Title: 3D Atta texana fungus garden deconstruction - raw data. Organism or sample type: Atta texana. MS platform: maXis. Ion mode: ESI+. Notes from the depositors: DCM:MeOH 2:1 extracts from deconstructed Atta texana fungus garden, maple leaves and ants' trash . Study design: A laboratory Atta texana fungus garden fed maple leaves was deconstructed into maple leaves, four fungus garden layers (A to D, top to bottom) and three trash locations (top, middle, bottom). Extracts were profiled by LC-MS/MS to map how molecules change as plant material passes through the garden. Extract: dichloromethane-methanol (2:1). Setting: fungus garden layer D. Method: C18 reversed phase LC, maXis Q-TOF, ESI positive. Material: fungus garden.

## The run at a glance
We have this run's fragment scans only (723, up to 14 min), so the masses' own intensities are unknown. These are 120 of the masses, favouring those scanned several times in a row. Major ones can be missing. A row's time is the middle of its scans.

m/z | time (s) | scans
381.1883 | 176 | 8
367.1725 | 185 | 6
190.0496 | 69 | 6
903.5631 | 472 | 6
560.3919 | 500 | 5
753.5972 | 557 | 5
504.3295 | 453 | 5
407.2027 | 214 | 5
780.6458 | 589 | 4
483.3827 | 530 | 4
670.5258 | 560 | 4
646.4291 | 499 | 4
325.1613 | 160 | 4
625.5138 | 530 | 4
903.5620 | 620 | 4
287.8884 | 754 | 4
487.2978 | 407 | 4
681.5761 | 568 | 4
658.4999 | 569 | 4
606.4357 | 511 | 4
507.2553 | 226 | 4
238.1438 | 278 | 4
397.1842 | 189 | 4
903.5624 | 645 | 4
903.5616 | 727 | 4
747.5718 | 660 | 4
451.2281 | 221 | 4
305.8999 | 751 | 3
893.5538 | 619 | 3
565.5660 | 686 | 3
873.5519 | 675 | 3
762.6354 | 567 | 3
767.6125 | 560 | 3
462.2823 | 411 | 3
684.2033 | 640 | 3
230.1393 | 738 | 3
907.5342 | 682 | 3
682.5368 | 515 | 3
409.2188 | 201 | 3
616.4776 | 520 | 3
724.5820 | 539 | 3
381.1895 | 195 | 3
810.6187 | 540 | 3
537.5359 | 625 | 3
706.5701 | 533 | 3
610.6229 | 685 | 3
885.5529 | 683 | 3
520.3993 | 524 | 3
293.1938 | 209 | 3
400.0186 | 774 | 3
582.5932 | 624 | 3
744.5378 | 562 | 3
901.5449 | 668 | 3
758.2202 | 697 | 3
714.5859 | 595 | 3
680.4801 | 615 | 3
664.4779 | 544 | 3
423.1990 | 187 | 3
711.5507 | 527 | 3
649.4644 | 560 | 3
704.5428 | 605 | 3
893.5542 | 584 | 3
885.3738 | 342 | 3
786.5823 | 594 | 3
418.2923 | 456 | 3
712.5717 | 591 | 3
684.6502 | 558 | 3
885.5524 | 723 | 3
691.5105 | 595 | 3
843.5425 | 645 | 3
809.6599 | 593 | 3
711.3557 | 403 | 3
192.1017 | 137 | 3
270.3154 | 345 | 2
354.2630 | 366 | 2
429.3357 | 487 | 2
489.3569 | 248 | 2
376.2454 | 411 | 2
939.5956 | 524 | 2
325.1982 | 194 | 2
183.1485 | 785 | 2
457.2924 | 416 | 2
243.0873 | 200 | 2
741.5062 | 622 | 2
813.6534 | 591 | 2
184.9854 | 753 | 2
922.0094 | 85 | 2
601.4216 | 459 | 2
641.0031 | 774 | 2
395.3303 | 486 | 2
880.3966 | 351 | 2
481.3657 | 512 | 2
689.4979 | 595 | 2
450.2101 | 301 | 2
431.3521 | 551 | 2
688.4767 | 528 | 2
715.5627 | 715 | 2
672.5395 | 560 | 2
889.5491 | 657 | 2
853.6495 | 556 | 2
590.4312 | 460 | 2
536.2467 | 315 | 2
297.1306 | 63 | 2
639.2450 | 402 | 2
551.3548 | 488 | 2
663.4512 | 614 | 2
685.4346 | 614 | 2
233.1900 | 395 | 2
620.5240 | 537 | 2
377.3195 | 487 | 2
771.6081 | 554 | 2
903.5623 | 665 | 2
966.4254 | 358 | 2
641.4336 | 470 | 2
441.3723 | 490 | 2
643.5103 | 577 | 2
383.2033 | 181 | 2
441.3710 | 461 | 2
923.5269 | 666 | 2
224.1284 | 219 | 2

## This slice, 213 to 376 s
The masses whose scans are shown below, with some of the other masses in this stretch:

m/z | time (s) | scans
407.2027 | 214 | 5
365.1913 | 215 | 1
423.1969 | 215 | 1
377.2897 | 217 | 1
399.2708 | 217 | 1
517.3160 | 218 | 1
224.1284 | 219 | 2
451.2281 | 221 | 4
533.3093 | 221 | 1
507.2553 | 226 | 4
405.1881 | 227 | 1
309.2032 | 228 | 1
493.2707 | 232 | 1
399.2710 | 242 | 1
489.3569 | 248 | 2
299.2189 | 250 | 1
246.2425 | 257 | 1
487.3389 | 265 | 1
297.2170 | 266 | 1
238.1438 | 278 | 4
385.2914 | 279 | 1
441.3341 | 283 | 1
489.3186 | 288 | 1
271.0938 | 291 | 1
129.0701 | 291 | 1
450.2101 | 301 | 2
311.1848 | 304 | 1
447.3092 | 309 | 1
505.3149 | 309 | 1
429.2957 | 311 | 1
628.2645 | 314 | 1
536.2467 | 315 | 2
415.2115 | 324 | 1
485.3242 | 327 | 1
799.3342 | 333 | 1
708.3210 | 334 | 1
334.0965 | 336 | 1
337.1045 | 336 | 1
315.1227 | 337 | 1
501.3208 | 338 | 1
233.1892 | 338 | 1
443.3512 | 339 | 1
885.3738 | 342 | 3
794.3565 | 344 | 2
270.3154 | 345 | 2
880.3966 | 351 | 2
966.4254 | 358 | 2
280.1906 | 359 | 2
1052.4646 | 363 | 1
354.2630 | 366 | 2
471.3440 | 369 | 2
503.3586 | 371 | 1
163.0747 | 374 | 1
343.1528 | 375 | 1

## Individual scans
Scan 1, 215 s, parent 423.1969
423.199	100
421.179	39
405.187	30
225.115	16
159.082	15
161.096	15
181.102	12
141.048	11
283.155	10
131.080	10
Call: Ion formula probably C20H32NaO8+. A better scan would help confirm this.

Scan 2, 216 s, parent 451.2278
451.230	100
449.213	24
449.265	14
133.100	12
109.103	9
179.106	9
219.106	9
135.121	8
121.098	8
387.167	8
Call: Ion formula probably C22H36NaO8+. A better scan would help confirm this.

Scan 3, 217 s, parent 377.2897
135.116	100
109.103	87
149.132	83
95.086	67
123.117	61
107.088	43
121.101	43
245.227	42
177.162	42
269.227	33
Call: Ion formula probably C20H41O6+. This ion alone may not settle the call.

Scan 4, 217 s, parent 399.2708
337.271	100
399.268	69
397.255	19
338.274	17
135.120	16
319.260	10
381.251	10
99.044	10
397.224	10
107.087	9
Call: No confident match or formula.

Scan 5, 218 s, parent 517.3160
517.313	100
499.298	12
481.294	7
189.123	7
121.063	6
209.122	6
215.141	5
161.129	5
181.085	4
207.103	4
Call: Composition C30H45O7+; not identified further. A better scan would help confirm this.

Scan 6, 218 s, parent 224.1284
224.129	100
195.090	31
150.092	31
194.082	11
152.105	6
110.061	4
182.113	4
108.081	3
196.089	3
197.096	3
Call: Ion formula probably C12H18NO3+. A better scan would help confirm this.
Peak assignments: m/z 108.081 C7H10N+; m/z 110.061 C6H8NO+; m/z 150.092 C9H12NO+ (C3H6O2 lost); m/z 195.090 C10H13NO3+•; m/z 224.129 precursor

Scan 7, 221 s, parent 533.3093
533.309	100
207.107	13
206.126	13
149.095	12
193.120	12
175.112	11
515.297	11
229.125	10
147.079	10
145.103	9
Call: Composition C30H45O8+; not identified further. A better scan would help confirm this.

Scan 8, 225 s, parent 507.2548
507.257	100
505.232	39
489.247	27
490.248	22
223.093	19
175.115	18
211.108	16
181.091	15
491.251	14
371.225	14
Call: Ion formula probably C25H40NaO9+. A better scan would help confirm this.

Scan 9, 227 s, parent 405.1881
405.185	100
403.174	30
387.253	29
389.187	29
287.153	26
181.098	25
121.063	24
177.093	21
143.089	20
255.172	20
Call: Ion formula probably C20H30NaO7+. Much of the strong signal is not assigned to this ion.

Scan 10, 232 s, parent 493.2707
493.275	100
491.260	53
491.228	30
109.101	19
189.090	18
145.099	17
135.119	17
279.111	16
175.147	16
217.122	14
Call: Low-mass fragments fit 109.101 C8H13+.

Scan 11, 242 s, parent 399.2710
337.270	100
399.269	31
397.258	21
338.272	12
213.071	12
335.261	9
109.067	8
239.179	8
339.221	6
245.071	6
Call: Ion formula probably C20H40NaO6+.
Peak assignments: m/z 337.270 C19H38NaO3+ (CH2O3 lost); m/z 399.269 precursor

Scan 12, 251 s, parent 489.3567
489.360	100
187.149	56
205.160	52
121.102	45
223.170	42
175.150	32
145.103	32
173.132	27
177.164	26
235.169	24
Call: Composition C30H49O5+; not identified further. A better scan would help confirm this.

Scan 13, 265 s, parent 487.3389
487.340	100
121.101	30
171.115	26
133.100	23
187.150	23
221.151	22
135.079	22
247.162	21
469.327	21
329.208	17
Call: Composition C30H47O5+; not identified further. A better scan would help confirm this.

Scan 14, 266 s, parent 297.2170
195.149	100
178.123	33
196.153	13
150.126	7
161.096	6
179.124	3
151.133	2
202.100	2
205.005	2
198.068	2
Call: Composition C16H29N2O3+; not identified further. A better scan would help confirm this.
Peak assignments: m/z 161.096 C11H13O+; m/z 178.123 C11H16NO+; m/z 195.149 C11H19N2O+

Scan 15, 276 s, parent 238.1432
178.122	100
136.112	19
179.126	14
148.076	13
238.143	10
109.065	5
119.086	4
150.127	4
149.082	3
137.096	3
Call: Likely formula C13H19NO3 ([M+H]+, ion C13H20NO3+).
Peak assignments: m/z 109.065 C7H9O+; m/z 119.086 C9H11+; m/z 136.112 C9H14N+; m/z 148.076 C9H10NO+ (C4H10O2 lost); m/z 178.122 C11H16NO+ (C2H4O2 lost); m/z 238.143 precursor

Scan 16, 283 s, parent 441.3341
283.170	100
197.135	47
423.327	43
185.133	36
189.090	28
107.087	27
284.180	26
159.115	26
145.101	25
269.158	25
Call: Ion formula probably C29H45O3+.

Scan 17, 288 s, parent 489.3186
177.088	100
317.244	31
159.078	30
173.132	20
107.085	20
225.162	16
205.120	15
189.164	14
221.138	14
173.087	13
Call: Ion formula probably C27H46NaO6+.
Peak assignments: m/z 107.085 C8H11+; m/z 159.078 C9H12NaO+; m/z 173.132 C13H17+; m/z 177.088 C9H14NaO2+; m/z 189.164 C14H21+; m/z 205.120 C11H18NaO2+; m/z 225.162 C17H21+; m/z 317.244 C19H34NaO2+

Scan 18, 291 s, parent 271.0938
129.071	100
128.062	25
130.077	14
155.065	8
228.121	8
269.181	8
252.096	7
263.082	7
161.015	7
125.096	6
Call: Ion formula probably C14H16NaO4+. A better scan would help confirm this.

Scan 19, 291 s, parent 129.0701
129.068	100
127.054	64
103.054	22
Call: Composition C10H9+; not identified further. A better scan would help confirm this.

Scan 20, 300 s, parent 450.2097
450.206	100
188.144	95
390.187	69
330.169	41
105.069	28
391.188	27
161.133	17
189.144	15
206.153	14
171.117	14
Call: Low-mass fragments fit 171.117 C13H15+, 161.133 C12H17+, 105.069 C8H9+.

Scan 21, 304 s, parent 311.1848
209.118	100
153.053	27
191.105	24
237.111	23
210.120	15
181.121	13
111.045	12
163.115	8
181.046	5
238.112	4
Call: Ion formula probably C17H27O5+. A better scan would help confirm this.
Peak assignments: m/z 111.045 C6H7O2+; m/z 209.118 C12H17O3+; m/z 237.111 C13H17O4+ (C4H10O lost)

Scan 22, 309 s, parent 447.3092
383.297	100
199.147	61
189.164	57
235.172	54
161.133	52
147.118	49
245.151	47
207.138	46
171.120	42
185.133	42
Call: Composition C27H43O5+; not identified further.

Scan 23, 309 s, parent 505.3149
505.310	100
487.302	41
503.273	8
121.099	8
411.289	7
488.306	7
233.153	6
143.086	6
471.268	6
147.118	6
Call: Ion formula probably C27H46NaO7+. A better scan would help confirm this.
Peak assignments: m/z 143.086 C11H11+; m/z 233.153 C15H21O2+; m/z 411.289 C27H39O3+; m/z 487.302 C27H44NaO6+ (H2O lost); m/z 505.310 precursor

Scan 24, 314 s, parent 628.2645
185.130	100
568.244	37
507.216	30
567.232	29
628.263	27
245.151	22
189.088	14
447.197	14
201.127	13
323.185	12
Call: Precursor loses C2H4O2 to 568.244.

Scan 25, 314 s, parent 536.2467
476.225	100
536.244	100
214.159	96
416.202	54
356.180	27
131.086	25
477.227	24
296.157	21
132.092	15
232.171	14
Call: Precursor loses C2H4O2 to 476.225. Low-mass fragments fit 131.086 C10H11+.

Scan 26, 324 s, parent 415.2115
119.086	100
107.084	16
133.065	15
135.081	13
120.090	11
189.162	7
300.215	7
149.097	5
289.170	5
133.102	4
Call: Likely formula C24H30O6 ([M+H]+, ion C24H31O6+).
Peak assignments: m/z 119.086 C9H11+; m/z 133.065 C9H9O+; m/z 133.102 C10H13+
Ranked candidates: Dimethyldibenzylidene sorbitol, Cc1ccc(C2OC3COC(c4ccc(C)c(C)c4)OC3C(C(O)CO)O2)cc1C as [M+H]+ 0.20; Gelomulide O, CC(=O)OC1CC(OC(C)=O)C2(C)C(CCC34OC3C3=C(C)C(=O)OC3CC42)C1(C)C as [M+H-H2O]+ 0.14; CCc1ccc(C2OC3COC(c4ccc(CC)cc4)OC3C(C(O)CO)O2)cc1 as [M+H]+ 0.12; none of these 0.54

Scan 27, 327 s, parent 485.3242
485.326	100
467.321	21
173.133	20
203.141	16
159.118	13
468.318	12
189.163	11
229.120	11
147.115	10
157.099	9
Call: Composition C30H45O5+; not identified further. A better scan would help confirm this.

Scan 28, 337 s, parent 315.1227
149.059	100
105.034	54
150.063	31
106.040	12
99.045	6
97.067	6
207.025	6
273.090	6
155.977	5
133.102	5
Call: Ion formula probably C18H19O5+. This ion alone may not settle the call.
Peak assignments: m/z 105.034 C7H5O+; m/z 133.102 C10H13+; m/z 149.059 C9H9O2+

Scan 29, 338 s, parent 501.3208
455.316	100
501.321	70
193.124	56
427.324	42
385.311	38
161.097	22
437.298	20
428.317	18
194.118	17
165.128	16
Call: Composition C30H45O6+; not identified further. A better scan would help confirm this.

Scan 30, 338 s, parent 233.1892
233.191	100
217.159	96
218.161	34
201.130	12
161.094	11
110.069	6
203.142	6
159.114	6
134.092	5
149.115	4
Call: Composition C16H25O+; not identified further. A better scan would help confirm this.
Peak assignments: m/z 203.142 C14H19O+ (C2H6 lost); m/z 217.159 C15H21O+ (CH4 lost); m/z 233.191 precursor

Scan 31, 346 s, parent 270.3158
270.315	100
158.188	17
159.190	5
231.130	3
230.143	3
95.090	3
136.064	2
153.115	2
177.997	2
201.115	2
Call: Composition C18H40N+; not identified further. A better scan would help confirm this.

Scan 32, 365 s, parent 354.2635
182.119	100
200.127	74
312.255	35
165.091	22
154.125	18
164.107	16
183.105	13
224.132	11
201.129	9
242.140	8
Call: Composition C20H36NO4+; not identified further. A better scan would help confirm this.

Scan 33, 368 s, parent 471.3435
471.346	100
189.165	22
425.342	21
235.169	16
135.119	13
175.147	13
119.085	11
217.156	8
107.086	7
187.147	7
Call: Composition C30H47O4+; not identified further. A better scan would help confirm this.

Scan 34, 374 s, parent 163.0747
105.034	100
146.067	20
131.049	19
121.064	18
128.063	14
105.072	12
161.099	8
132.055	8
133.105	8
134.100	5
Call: Likely formula C10H10O2 ([M+H]+, ion C10H11O2+). A better scan would help confirm this.
Peak assignments: m/z 105.034 C7H5O+ (C3H6O lost); m/z 121.064 C8H9O+ (C2H2O lost); m/z 131.049 C9H7O+ (CH4O lost)
Ranked candidates for C10H10O2 [M+H]+: Benzoylacetone, CC(=O)CC(=O)c1ccccc1 0.31; CCC=Cc1ccc2ooc2c1 0.15; 1-(7-methoxycyclohepta-1,3,4,6-tetraen-1-yl)ethanone, COC1=CC=C=CC=C1C(C)=O 0.04; none of these 0.50

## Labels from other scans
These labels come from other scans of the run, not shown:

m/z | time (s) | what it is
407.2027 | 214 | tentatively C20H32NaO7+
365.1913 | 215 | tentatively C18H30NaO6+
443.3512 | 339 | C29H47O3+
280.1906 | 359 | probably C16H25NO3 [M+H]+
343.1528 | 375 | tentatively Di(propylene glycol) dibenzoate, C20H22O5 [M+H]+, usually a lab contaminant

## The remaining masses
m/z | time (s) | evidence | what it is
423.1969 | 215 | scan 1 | tentatively C20H32NaO8+
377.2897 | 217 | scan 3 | tentatively C20H41O6+
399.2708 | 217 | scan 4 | unlabelled
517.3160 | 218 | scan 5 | probably C30H45O7+
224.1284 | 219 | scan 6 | tentatively C12H18NO3+
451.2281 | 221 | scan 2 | tentatively C22H36NaO8+
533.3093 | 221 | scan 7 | probably C30H45O8+
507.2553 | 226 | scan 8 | tentatively C25H40NaO9+
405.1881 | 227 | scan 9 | tentatively C20H30NaO7+ (the spectrum may be mixed)
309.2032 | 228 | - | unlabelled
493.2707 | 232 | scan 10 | unlabelled
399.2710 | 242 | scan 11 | tentatively C20H40NaO6+
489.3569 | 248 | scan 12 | probably C30H49O5+
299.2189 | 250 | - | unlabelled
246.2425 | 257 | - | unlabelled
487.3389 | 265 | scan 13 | probably C30H47O5+
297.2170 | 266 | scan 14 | probably C16H29N2O3+
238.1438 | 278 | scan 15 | probably C13H19NO3 [M+H]+
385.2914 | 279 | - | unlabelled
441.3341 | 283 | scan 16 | tentatively C29H45O3+
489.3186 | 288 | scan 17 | tentatively C27H46NaO6+
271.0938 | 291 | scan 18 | tentatively C14H16NaO4+
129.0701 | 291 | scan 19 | probably C10H9+
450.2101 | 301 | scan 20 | unlabelled
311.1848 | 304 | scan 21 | tentatively C17H27O5+
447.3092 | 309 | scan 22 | probably C27H43O5+
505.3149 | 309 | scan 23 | tentatively C27H46NaO7+
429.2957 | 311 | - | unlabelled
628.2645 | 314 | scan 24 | unlabelled
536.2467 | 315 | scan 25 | unlabelled
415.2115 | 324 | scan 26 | probably C24H30O6 [M+H]+
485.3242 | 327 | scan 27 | probably C30H45O5+
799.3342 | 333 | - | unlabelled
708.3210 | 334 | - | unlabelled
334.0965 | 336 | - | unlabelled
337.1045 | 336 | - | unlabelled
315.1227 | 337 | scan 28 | tentatively C18H19O5+
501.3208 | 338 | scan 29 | probably C30H45O6+
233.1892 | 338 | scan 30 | probably C16H25O+
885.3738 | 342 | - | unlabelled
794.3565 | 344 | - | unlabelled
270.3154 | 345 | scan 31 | probably C18H40N+
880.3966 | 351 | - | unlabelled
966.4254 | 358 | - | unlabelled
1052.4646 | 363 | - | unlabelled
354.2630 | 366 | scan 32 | probably C20H36NO4+
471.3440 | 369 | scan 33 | probably C30H47O4+
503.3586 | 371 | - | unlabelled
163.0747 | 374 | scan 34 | probably C10H10O2 [M+H]+